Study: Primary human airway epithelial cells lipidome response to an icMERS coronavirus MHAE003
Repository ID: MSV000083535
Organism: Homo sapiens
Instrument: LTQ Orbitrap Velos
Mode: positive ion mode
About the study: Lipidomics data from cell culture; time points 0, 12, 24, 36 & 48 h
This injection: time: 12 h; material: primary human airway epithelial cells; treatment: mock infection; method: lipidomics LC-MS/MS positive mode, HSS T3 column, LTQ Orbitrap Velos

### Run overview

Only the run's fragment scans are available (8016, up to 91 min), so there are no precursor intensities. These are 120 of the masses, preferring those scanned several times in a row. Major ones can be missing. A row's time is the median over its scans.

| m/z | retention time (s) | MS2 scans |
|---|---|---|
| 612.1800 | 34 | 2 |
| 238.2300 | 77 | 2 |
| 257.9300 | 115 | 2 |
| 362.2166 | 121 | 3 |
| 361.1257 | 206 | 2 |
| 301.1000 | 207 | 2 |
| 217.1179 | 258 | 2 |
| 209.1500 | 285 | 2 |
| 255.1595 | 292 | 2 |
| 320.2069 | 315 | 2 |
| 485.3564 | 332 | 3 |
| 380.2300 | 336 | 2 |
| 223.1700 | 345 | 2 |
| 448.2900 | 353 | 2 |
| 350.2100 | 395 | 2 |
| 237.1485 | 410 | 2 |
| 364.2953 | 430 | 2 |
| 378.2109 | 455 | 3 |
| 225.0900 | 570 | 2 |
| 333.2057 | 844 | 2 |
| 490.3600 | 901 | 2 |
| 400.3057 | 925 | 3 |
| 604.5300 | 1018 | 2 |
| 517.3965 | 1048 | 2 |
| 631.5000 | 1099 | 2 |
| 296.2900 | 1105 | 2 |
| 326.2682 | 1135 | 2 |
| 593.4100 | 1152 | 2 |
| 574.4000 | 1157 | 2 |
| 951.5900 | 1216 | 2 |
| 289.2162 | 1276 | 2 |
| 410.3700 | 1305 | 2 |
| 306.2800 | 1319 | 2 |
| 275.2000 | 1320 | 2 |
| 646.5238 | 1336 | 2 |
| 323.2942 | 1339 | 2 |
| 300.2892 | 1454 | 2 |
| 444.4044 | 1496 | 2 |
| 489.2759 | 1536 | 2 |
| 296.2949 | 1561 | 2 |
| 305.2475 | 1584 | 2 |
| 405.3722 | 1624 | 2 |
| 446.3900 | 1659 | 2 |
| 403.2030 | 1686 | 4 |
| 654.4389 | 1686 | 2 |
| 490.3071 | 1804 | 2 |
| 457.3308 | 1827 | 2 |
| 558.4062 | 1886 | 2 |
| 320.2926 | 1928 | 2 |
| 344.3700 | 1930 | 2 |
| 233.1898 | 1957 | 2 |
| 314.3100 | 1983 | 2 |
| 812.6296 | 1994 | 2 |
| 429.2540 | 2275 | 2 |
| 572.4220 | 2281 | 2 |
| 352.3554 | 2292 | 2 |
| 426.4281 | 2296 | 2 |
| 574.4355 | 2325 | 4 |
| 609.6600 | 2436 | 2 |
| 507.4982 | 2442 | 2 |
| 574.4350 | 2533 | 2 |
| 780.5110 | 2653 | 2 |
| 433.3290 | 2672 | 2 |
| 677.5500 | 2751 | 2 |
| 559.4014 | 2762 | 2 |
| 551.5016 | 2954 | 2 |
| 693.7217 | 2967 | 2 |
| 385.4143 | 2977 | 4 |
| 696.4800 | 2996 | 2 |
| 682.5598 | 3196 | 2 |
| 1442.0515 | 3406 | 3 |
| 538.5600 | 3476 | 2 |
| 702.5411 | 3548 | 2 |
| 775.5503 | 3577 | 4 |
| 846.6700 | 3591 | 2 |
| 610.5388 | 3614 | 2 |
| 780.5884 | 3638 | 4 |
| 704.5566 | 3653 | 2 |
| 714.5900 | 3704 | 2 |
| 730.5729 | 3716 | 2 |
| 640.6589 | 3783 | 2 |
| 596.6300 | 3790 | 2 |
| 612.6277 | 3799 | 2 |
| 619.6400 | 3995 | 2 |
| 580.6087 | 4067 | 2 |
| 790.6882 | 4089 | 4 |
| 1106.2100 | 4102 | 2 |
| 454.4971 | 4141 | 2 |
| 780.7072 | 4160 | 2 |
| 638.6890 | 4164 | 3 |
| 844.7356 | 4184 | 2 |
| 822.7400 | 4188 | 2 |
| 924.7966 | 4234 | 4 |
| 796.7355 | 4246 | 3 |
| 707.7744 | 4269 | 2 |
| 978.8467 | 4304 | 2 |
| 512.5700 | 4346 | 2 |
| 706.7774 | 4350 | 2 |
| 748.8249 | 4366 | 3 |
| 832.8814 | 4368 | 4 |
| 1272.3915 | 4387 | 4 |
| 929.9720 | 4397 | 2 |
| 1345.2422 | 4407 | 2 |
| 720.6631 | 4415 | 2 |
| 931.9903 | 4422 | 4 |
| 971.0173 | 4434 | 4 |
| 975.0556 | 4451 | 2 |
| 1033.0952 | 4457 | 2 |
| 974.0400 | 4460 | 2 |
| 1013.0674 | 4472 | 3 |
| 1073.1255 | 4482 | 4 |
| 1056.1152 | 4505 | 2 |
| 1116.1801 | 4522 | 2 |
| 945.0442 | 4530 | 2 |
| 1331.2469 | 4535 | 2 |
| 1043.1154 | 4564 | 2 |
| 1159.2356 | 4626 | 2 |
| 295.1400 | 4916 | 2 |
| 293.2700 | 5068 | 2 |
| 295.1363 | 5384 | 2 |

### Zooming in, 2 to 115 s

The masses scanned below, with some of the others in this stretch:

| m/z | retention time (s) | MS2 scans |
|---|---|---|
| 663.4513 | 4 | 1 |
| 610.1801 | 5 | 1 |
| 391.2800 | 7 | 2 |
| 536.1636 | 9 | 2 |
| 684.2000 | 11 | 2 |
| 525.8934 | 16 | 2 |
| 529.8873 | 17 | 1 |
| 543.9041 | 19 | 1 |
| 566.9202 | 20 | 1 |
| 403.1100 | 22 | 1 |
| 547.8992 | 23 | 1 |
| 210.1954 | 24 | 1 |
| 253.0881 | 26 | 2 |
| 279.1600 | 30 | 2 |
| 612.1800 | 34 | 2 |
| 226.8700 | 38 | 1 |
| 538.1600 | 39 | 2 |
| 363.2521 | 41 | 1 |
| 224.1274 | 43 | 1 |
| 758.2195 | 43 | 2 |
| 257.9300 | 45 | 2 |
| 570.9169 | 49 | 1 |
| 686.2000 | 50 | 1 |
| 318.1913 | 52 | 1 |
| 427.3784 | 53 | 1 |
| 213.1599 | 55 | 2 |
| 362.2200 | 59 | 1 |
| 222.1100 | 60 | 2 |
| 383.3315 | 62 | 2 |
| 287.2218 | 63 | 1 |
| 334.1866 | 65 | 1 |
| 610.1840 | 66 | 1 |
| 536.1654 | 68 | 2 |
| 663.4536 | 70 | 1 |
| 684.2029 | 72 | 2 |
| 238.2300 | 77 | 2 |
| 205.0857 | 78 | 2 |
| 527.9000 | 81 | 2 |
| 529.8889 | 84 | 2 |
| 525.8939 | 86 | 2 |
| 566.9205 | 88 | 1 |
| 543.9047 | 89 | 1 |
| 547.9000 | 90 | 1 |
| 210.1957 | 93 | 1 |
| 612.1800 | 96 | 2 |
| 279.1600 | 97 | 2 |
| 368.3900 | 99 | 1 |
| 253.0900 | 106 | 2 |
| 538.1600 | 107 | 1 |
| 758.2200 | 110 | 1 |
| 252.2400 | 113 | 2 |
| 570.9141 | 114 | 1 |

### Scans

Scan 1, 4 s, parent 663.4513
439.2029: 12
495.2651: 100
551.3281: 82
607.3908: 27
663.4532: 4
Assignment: [M+H]+ of C42H63O4P, probably Tris(2,4-di-tert-butylphenyl)phosphate, CC(C)(C)c1ccc(OP(=O)(Oc2ccc(C(C)(C)C)cc2C(C)(C)C)Oc2ccc(C(C)(C)C)cc2C(C)(C)C)c(C(C)(C)C)c1. (p = 0.80). Likely class: Organic phosphoric acids and derivatives.
Possible structures for C42H63O4P [M+H]+ (probability): Tris(2,4-di-tert-butylphenyl)phosphate, CC(C)(C)c1ccc(OP(=O)(Oc2ccc(C(C)(C)C)cc2C(C)(C)C)Oc2ccc(C(C)(C)C)cc2C(C)(C)C)c(C(C)(C)C)c1 (80%) | tris(3,5-ditert-butylphenyl) phosphate, CC(C)(C)c1cc(OP(=O)(Oc2cc(C(C)(C)C)cc(C(C)(C)C)c2)Oc2cc(C(C)(C)C)cc(C(C)(C)C)c2)cc(C(C)(C)C)c1 (4%) | other (16%)
Peaks: 439.2029 C26H32O4P+ | 495.2651 C30H40O4P+ | 551.3281 C34H48O4P+ | 607.3908 C38H56O4P+ | 663.4532 C42H64O4P+ precursor

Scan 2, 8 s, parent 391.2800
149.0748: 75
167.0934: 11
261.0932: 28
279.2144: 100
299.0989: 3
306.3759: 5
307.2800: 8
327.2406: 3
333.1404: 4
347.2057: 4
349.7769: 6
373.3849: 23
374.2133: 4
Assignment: Best ion formula, uncertain: C24H39O4+. This scan alone may not settle the call. Much of the strong signal is not assigned to this ion.

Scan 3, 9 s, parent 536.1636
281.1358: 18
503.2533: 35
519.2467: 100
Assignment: Best ion formula, uncertain: C26H26F4N3O3S+. This scan alone may not settle the call. Much of the strong signal is not assigned to this ion.

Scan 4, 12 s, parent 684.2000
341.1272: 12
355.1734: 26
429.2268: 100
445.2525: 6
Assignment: Reads as siloxane background ion. This scan alone may not settle the call. (p = 0.93)

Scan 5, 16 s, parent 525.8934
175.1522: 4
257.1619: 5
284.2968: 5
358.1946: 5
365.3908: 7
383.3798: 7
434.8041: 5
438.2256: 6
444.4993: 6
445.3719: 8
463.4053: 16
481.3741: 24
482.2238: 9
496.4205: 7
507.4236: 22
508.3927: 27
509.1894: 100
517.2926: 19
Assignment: Reads as inorganic or metal-containing ion. This scan alone may not settle the call. (p = 0.78)

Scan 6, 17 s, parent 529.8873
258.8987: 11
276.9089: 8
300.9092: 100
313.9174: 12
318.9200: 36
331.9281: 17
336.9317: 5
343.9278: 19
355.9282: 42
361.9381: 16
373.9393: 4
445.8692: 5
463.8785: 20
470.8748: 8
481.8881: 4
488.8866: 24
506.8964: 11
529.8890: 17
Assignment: Reads as inorganic or metal-containing ion. (p = 0.80)

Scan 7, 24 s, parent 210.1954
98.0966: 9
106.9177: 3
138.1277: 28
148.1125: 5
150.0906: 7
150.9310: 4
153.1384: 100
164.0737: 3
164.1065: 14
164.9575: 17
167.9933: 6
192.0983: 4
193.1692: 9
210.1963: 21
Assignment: Likely formula C12H23N3 ([M+H]+, ion C12H24N3+). This scan alone may not settle the call. (p = 0.78).
Peaks: 98.0966 C6H12N+ | 138.1277 C9H16N+ | 153.1384 C9H17N2+ | 193.1692 C12H21N2+ | 210.1963 C12H24N3+ precursor

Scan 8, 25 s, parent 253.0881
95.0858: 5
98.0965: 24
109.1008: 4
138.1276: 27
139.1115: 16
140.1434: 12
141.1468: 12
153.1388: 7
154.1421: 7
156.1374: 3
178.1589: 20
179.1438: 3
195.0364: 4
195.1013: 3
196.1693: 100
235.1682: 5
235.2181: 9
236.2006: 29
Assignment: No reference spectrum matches. Formula: undetermined. By mass alone: 95.0858 C7H11+.

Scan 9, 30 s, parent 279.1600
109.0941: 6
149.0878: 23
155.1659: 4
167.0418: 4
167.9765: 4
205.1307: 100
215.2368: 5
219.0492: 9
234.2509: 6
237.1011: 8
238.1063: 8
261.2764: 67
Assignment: Composition C16H23O4+; not identified further. This scan alone may not settle the call. Much of the strong signal is not assigned to this ion.

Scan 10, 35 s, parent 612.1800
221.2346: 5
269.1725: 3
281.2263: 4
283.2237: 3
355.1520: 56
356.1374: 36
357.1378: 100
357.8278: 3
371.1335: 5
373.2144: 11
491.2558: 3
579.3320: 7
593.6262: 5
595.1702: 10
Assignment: Reads as siloxane background ion. This scan alone may not settle the call. (p = 0.78)

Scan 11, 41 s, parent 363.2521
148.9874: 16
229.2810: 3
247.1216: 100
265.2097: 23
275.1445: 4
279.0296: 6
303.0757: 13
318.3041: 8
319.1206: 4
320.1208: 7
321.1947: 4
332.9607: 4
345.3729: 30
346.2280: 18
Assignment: Best ion formula, uncertain: C22H35O4+. This scan alone may not settle the call. Much of the strong signal is not assigned to this ion.

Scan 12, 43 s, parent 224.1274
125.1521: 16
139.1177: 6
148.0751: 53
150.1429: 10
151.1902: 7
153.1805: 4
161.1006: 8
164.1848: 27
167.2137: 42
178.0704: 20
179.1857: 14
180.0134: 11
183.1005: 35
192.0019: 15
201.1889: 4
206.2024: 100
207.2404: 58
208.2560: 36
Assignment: Best ion formula, uncertain: C12H18NO3+. This scan alone may not settle the call. Much of the strong signal is not assigned to this ion.

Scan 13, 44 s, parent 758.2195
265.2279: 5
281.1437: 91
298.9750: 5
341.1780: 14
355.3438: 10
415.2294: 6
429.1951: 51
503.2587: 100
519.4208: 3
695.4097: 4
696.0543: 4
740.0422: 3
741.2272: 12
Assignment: Reads as siloxane background ion. This scan alone may not settle the call. (p = 0.93)

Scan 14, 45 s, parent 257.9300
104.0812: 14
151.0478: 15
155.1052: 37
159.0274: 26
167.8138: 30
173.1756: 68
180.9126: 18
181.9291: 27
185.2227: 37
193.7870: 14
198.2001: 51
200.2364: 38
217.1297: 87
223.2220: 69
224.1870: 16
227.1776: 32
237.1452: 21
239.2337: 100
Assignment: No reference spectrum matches. Formula: undetermined.

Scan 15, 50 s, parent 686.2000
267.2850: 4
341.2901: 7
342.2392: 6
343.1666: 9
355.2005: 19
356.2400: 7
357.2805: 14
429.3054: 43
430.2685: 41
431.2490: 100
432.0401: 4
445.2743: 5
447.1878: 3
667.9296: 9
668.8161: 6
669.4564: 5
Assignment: Reads as siloxane background ion. This scan alone may not settle the call. (p = 0.93)

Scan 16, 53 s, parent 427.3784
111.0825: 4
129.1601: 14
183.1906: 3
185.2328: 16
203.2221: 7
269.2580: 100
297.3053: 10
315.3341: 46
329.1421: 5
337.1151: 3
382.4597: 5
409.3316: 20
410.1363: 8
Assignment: Best ion formula, uncertain: C26H51O4+. This scan alone may not settle the call. Much of the strong signal is not assigned to this ion.

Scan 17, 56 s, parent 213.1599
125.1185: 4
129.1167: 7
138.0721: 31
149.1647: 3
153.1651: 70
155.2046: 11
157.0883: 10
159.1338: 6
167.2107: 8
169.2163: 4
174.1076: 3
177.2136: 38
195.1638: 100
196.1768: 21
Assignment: Composition C11H21N2O2+; not identified further. This scan alone may not settle the call. Much of the strong signal is not assigned to this ion.

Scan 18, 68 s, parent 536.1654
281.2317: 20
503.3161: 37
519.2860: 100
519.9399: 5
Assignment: Reads as siloxane background ion. This scan alone may not settle the call. (p = 0.93)

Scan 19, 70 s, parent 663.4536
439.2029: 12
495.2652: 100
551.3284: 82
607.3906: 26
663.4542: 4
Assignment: [M+H]+ of C42H63O4P, probably Tris(2,4-di-tert-butylphenyl)phosphate, CC(C)(C)c1ccc(OP(=O)(Oc2ccc(C(C)(C)C)cc2C(C)(C)C)Oc2ccc(C(C)(C)C)cc2C(C)(C)C)c(C(C)(C)C)c1. (p = 0.80). Likely class: Organic phosphoric acids and derivatives.
Possible structures for C42H63O4P [M+H]+ (probability): Tris(2,4-di-tert-butylphenyl)phosphate, CC(C)(C)c1ccc(OP(=O)(Oc2ccc(C(C)(C)C)cc2C(C)(C)C)Oc2ccc(C(C)(C)C)cc2C(C)(C)C)c(C(C)(C)C)c1 (80%) | tris(3,5-ditert-butylphenyl) phosphate, CC(C)(C)c1cc(OP(=O)(Oc2cc(C(C)(C)C)cc(C(C)(C)C)c2)Oc2cc(C(C)(C)C)cc(C(C)(C)C)c2)cc(C(C)(C)C)c1 (4%) | other (16%)
Peaks: 439.2029 C26H32O4P+ | 495.2652 C30H40O4P+ | 551.3284 C34H48O4P+ | 607.3906 C38H56O4P+ | 663.4542 C42H64O4P+ precursor

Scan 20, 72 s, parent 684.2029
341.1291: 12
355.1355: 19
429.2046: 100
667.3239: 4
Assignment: Reads as siloxane background ion. This scan alone may not settle the call. (p = 0.93)

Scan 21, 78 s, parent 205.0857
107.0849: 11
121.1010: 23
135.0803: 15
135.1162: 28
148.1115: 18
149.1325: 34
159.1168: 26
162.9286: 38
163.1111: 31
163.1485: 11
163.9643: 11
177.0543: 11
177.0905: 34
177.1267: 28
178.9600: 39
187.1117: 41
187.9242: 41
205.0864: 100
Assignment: Best ion formula, uncertain: C12H13O3+. Possibly formed in the source.

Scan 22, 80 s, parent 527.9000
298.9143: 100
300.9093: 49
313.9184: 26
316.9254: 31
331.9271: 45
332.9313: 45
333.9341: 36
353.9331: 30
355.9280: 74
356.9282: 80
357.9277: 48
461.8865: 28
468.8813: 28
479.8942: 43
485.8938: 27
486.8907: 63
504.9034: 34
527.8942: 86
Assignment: Reads as inorganic or metal-containing ion. (p = 0.80)

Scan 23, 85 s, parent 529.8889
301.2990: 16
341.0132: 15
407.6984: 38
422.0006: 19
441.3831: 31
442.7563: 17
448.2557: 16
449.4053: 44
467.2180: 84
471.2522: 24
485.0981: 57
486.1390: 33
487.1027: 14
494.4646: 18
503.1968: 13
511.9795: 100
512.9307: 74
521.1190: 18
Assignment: Reads as inorganic or metal-containing ion. This scan alone may not settle the call. (p = 0.78)

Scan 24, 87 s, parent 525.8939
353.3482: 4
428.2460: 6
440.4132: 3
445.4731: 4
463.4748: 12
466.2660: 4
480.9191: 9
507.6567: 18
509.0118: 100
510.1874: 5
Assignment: Reads as inorganic or metal-containing ion. This scan alone may not settle the call. (p = 0.78)

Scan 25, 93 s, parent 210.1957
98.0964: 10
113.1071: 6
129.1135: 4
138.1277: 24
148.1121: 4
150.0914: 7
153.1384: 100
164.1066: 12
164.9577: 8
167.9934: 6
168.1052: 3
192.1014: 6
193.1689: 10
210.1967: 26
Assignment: Likely formula C12H23N3 ([M+H]+, ion C12H24N3+). This scan alone may not settle the call. (p = 0.78).
Peaks: 98.0964 C6H12N+ | 113.1071 C6H13N2+ | 138.1277 C9H16N+ | 153.1384 C9H17N2+ | 193.1689 C12H21N2+ | 210.1967 C12H24N3+ precursor

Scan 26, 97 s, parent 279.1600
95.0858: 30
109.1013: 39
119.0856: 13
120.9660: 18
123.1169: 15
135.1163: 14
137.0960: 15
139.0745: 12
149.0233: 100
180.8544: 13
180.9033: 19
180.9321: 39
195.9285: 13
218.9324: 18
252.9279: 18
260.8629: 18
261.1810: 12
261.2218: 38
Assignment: Composition C16H23O4+; not identified further. This scan alone may not settle the call.

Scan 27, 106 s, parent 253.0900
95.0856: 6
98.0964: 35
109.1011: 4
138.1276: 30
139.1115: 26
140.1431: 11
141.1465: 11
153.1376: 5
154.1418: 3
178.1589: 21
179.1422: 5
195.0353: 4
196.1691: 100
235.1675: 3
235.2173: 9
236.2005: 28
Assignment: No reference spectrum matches. Formula: undetermined. By mass alone: 95.0856 C7H11+.

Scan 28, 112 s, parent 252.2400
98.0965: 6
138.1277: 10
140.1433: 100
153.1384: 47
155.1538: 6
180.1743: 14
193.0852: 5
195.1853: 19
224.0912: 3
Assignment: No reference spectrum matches. Formula: undetermined.

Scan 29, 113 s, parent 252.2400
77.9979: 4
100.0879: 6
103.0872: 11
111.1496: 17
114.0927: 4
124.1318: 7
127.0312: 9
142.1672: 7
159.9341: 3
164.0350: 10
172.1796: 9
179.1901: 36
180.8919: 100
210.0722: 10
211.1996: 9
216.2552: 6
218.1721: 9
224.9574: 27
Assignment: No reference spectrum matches. Formula: undetermined. By mass alone: 172.1796 C9H22N3+.

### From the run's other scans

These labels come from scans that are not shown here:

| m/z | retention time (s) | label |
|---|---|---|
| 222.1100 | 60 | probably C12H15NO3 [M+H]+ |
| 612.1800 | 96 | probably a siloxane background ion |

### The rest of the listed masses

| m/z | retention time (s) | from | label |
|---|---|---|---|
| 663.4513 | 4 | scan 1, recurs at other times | likely Tris(2,4-di-tert-butylphenyl)phosphate, C42H63O4P [M+H]+, usually a lab contaminant (perhaps background, or a peak's tail) |
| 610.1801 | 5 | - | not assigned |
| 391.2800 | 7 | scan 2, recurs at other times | tentatively C24H39O4+ (the spectrum may be mixed) (perhaps background, or a peak's tail) |
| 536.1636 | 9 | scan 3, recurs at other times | tentatively C26H26F4N3O3S+ (the spectrum may be mixed) (perhaps background, or a peak's tail) |
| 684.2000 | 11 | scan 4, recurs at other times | probably a siloxane background ion (perhaps background, or a peak's tail) |
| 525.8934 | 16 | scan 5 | probably an inorganic or metal-containing ion |
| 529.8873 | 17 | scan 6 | probably an inorganic or metal-containing ion |
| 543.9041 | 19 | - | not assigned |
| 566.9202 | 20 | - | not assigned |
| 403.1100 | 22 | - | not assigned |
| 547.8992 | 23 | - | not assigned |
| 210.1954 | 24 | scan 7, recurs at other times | probably C12H23N3 [M+H]+ (perhaps background, or a peak's tail) |
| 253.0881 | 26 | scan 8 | not assigned |
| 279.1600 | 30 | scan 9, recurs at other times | probably C16H23O4+ (the spectrum may be mixed) (perhaps background, or a peak's tail) |
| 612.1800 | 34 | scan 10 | probably a siloxane background ion |
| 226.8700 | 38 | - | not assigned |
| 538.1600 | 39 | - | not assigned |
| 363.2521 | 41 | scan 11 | tentatively C22H35O4+ (the spectrum may be mixed) |
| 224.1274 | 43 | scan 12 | tentatively C12H18NO3+ (the spectrum may be mixed) |
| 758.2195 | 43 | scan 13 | probably a siloxane background ion |
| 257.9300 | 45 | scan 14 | not assigned |
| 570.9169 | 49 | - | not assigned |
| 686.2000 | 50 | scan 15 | probably a siloxane background ion |
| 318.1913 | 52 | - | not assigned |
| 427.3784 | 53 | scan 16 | tentatively C26H51O4+ (the spectrum may be mixed) |
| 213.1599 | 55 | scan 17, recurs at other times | probably C11H21N2O2+ (the spectrum may be mixed) (perhaps background, or a peak's tail) |
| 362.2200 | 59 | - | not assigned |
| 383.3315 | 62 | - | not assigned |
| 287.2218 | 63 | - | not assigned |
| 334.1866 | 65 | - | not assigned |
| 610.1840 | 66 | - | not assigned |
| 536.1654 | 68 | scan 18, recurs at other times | probably a siloxane background ion (perhaps background, or a peak's tail) |
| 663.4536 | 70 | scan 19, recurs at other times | likely Tris(2,4-di-tert-butylphenyl)phosphate, C42H63O4P [M+H]+, usually a lab contaminant (perhaps background, or a peak's tail) |
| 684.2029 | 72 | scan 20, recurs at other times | probably a siloxane background ion (perhaps background, or a peak's tail) |
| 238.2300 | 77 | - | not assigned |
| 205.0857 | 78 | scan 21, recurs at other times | tentatively C12H13O3+ (perhaps background, or a peak's tail) |
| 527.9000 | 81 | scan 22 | probably an inorganic or metal-containing ion |
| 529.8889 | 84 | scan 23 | probably an inorganic or metal-containing ion |
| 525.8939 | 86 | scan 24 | probably an inorganic or metal-containing ion |
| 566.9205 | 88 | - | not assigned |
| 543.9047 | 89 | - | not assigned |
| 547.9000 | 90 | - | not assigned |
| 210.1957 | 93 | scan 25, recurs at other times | probably C12H23N3 [M+H]+ (perhaps background, or a peak's tail) |
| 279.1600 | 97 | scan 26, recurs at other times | probably C16H23O4+ (perhaps background, or a peak's tail) |
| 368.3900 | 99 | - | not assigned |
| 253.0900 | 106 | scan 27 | not assigned |
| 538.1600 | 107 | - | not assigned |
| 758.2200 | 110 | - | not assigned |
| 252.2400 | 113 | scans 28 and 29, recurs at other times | not assigned (perhaps background, or a peak's tail) |
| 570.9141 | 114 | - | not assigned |